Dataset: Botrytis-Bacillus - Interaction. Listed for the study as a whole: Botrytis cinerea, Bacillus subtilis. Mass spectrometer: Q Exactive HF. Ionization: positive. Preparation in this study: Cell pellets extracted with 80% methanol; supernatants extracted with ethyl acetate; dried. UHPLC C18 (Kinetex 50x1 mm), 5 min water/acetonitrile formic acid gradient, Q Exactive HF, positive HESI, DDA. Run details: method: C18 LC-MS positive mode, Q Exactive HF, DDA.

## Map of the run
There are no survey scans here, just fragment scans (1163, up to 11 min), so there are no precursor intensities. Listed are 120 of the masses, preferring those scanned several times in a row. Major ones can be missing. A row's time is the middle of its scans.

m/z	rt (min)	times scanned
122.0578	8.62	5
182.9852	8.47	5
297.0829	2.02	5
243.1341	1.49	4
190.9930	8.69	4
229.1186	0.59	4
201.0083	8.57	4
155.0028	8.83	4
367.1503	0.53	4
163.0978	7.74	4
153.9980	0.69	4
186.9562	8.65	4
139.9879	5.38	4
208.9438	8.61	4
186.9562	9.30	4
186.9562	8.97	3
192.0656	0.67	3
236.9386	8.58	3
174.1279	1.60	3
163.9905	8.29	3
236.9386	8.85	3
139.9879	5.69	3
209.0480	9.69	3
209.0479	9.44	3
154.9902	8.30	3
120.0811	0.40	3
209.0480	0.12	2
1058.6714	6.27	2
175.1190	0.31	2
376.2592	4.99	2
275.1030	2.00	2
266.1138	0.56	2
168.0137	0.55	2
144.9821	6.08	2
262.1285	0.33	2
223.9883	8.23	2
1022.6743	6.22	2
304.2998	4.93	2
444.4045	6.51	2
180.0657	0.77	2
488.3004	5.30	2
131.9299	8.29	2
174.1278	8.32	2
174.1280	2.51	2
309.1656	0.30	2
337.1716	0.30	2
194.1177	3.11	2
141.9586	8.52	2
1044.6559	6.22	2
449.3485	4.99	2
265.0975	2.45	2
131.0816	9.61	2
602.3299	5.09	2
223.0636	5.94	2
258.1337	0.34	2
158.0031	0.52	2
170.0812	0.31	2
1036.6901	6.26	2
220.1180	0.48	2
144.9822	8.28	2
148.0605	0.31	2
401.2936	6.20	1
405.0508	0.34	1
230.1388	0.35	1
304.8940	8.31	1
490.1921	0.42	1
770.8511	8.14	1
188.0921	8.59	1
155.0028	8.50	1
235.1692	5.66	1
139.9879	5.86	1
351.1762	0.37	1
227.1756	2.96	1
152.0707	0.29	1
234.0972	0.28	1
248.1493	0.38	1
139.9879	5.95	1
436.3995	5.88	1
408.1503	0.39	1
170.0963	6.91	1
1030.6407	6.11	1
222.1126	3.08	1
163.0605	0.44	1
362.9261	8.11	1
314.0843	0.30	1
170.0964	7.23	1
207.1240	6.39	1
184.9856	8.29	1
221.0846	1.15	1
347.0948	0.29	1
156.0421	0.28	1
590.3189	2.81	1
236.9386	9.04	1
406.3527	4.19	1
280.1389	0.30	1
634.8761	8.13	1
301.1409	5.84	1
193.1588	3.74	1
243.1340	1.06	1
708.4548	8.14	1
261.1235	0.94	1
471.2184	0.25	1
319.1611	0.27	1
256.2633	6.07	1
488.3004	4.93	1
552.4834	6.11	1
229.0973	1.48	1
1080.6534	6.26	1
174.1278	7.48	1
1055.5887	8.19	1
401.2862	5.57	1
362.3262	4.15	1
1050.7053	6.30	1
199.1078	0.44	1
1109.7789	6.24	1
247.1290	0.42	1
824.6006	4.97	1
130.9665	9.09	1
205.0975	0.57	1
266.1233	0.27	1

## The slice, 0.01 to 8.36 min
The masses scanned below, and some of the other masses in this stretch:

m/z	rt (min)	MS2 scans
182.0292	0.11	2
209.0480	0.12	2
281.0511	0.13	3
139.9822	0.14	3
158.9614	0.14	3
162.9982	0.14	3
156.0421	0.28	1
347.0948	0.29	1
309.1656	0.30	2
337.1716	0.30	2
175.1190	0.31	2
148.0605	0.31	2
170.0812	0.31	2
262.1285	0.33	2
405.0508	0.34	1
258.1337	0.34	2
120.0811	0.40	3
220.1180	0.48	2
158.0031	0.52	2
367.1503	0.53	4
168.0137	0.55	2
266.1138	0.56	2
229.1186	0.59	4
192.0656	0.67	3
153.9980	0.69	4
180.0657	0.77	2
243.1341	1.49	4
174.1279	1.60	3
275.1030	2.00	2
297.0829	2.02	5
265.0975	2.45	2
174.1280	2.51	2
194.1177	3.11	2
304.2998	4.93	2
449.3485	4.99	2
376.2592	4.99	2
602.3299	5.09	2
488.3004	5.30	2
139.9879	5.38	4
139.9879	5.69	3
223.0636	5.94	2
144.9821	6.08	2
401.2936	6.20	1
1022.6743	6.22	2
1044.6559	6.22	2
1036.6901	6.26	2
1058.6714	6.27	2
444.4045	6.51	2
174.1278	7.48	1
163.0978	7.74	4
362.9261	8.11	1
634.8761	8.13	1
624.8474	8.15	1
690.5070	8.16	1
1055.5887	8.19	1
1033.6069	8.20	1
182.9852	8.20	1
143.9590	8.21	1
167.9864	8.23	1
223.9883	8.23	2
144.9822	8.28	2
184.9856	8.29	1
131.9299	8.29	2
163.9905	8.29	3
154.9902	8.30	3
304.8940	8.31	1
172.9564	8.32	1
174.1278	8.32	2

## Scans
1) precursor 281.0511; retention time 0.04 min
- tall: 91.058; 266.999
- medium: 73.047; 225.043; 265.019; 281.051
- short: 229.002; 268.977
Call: Likely siloxane background ion.

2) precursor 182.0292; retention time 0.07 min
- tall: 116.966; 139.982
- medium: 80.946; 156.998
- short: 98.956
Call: Likely inorganic or metal-containing ion.

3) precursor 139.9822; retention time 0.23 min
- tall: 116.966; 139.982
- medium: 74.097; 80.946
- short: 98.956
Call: Likely inorganic or metal-containing ion.

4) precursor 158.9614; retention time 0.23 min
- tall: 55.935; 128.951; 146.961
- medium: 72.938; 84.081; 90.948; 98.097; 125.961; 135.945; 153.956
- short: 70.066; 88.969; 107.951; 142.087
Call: Likely salt cluster ion.

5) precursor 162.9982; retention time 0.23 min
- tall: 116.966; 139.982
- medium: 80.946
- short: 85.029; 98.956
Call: Likely inorganic or metal-containing ion.

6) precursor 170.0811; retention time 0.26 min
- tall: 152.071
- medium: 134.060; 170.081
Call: [M+H]+ of C8H11NO3; probably pyridoxine, Cc1ncc(CO)c(CO)c1O or a near isomer. Likely class: Pyridines and derivatives.
Chance of each structure for C8H11NO3 [M+H]+:
- pyridoxine, Cc1ncc(CO)c(CO)c1O: 0.46
- other: 0.54
Peak formulas, by exact mass:
- 134.060 C8H8NO+ (2 H2O lost)
- 152.071 C8H10NO2+ (H2O lost)
- 170.081 C8H12NO3+ (precursor)

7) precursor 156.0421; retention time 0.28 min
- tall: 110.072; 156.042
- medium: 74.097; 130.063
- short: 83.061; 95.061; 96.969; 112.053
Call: Composition C8H7NNaO+; not identified further. Another ion of the same compound would help confirm this.

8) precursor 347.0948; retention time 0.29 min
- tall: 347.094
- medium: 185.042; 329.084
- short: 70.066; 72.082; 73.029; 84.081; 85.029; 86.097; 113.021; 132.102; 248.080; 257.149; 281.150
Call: Precursor loses H2O to 329.084, C6H10O5 to 185.042. Fragments with one fitting formula: 132.102 C6H14NO2+, 86.097 C5H12N+, 85.029 C4H5O2+, 84.081 C5H10N+, 73.029 C3H5O2+, 70.066 C4H8N+. Commonly read as 86.097 (leucine or isoleucine immonium), 84.081 (lysine or pipecolate immonium), 70.066 (proline immonium), though other structures fit. Formula: undetermined. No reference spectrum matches.

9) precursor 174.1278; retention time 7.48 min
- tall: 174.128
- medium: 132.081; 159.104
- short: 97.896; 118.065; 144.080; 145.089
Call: Likely 2,2,4-Trimethyl-1,2-dihydroquinoline, CC1=CC(C)(C)Nc2ccccc21 (C12H15N, [M+H]+). Likely class: Quinolines and derivatives.
Chance of each structure for C12H15N [M+H]+:
- 2,2,4-Trimethyl-1,2-dihydroquinoline, CC1=CC(C)(C)Nc2ccccc21: 0.85
- other: 0.15
Peak formulas, by exact mass:
- 118.065 C8H8N+ (C4H8 lost)
- 132.081 C9H10N+ (C3H6 lost)
- 144.080 C10H10N+ (C2H6 lost)
- 145.089 C10H11N+•
- 159.104 C11H13N+•
- 174.128 C12H16N+ (precursor)

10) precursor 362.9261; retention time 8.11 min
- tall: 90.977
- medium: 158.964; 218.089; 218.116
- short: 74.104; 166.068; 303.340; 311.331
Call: Likely salt cluster ion. This scan alone may not settle the call.

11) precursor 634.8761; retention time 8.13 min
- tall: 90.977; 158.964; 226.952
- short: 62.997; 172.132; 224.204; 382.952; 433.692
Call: Likely salt cluster ion.

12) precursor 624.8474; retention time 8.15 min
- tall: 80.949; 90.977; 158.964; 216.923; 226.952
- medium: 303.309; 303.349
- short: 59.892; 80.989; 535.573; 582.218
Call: Likely inorganic or metal-containing ion.

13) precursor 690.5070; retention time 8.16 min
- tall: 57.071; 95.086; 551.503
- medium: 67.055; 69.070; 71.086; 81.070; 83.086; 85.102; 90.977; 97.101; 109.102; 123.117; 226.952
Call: Best ion formula, uncertain: C37H73NO8P+. Likely class: Glycerophospholipids.
Peak formulas, by exact mass:
- 57.071 C4H9+
- 67.055 C5H7+
- 69.070 C5H9+
- 71.086 C5H11+
- 81.070 C6H9+
- 83.086 C6H11+
- 85.102 C6H13+
- 95.086 C7H11+
- 97.101 C7H13+
- 109.102 C8H13+
- 123.117 C9H15+

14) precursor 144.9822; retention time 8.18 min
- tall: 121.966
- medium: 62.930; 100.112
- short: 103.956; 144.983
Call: Likely inorganic or metal-containing ion.

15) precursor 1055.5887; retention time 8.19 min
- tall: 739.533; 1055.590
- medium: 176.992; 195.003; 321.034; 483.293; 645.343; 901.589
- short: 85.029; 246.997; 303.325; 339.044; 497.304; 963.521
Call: Fragments with one fitting formula: 85.029 C4H5O2+. Formula: undetermined. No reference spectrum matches.

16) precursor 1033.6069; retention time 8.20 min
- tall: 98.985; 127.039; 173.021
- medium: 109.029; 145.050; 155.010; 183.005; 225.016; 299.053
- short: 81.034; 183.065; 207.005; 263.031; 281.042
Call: Fragments with one fitting formula: 145.050 C6H9O4+, 127.039 C6H7O3+, 109.029 C6H5O2+, 81.034 C5H5O+. Formula: undetermined. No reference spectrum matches.

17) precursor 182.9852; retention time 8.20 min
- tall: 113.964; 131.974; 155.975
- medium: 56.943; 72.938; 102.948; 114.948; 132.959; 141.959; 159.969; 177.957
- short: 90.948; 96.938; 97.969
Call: Likely inorganic or metal-containing ion.

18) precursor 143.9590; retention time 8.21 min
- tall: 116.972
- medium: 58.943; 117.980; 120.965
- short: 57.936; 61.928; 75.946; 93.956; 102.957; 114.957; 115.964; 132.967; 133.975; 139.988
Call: Likely inorganic or metal-containing ion.

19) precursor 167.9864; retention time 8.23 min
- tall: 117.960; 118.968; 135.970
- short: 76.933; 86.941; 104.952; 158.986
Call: Likely inorganic or metal-containing ion.

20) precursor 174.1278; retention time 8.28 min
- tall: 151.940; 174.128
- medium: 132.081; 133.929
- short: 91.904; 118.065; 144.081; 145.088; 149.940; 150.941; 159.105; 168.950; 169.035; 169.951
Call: Composition C12H16N+; not identified further.

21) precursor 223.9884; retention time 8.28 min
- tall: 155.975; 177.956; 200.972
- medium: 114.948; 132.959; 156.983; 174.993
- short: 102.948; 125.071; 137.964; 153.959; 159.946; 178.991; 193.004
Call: Likely inorganic or metal-containing ion.

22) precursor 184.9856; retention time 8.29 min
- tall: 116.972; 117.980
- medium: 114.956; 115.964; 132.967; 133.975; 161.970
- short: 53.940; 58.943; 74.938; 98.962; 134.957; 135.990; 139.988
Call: Likely inorganic or metal-containing ion.

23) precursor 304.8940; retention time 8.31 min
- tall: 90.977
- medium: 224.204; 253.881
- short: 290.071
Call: Likely inorganic or metal-containing ion.

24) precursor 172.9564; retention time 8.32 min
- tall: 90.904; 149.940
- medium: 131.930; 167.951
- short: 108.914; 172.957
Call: Likely inorganic or metal-containing ion.

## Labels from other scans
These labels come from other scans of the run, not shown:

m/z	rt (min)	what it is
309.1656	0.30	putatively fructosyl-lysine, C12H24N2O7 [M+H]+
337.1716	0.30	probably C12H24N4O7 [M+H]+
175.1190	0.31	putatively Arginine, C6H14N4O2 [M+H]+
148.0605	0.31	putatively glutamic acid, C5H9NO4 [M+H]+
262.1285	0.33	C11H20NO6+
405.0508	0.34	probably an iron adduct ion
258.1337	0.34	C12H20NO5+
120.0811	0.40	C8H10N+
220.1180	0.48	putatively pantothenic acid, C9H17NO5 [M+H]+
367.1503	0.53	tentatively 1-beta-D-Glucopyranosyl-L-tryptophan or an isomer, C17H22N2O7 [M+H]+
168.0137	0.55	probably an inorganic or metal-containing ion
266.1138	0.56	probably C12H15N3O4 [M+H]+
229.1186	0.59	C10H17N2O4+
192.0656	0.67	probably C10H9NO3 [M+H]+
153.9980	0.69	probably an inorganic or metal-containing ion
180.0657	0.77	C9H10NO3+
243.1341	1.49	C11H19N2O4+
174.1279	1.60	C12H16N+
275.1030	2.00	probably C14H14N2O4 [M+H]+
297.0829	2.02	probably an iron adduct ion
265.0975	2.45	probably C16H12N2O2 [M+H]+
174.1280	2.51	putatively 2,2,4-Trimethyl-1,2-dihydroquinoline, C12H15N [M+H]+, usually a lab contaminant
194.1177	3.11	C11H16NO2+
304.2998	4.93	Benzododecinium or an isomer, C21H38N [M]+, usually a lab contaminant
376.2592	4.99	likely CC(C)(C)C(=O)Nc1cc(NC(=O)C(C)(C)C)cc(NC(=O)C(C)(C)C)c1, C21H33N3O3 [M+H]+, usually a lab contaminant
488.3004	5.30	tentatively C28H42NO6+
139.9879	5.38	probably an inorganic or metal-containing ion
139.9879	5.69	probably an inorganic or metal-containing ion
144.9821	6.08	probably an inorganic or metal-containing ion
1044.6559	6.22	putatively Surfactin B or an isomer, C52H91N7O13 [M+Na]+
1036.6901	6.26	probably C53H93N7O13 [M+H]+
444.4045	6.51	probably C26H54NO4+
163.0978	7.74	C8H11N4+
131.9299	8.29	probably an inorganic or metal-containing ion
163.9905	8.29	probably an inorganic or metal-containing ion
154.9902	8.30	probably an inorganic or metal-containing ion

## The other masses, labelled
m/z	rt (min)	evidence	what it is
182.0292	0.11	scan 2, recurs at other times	probably an inorganic or metal-containing ion (perhaps background, or a peak's tail)
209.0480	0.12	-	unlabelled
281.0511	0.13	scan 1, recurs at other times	probably a siloxane background ion (perhaps background, or a peak's tail)
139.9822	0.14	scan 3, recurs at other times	probably an inorganic or metal-containing ion (perhaps background, or a peak's tail)
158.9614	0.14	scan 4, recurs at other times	probably a salt cluster ion (perhaps background, or a peak's tail)
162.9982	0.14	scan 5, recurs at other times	probably an inorganic or metal-containing ion (perhaps background, or a peak's tail)
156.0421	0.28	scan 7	probably C8H7NNaO+
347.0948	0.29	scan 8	unlabelled
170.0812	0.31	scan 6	likely pyridoxine or an isomer, C8H11NO3 [M+H]+
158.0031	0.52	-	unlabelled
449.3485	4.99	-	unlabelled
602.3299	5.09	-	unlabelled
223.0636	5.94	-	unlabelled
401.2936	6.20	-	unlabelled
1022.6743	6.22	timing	probably [M+H]+ of the molecule that gives 1044.6559 (putatively Surfactin B or an isomer)
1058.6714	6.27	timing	probably [M+Na]+ of the molecule that gives 1036.6901 (C53H93N7O13)
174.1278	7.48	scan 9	likely 2,2,4-Trimethyl-1,2-dihydroquinoline, C12H15N [M+H]+, usually a lab contaminant
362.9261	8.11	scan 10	probably a salt cluster ion
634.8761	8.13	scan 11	probably a salt cluster ion
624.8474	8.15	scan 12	probably an inorganic or metal-containing ion
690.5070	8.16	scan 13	tentatively C37H73NO8P+
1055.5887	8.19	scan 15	unlabelled
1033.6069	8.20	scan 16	unlabelled
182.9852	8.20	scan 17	probably an inorganic or metal-containing ion
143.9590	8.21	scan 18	probably an inorganic or metal-containing ion
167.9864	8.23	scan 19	probably an inorganic or metal-containing ion
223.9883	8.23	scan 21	probably an inorganic or metal-containing ion
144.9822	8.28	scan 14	probably an inorganic or metal-containing ion
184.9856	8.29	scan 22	probably an inorganic or metal-containing ion
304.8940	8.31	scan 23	probably an inorganic or metal-containing ion
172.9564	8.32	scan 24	probably an inorganic or metal-containing ion
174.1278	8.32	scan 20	probably C12H16N+

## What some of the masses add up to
- At 6.22 min, 2 masses probably come from one molecule, putatively Surfactin B or an isomer (C52H91N7O13): 1044.6559 [M+Na]+ and 1022.6743 [M+H]+.
- At 6.26 min, 2 masses probably come from one molecule, C53H93N7O13: 1036.6901 [M+H]+ and 1058.6714 [M+Na]+.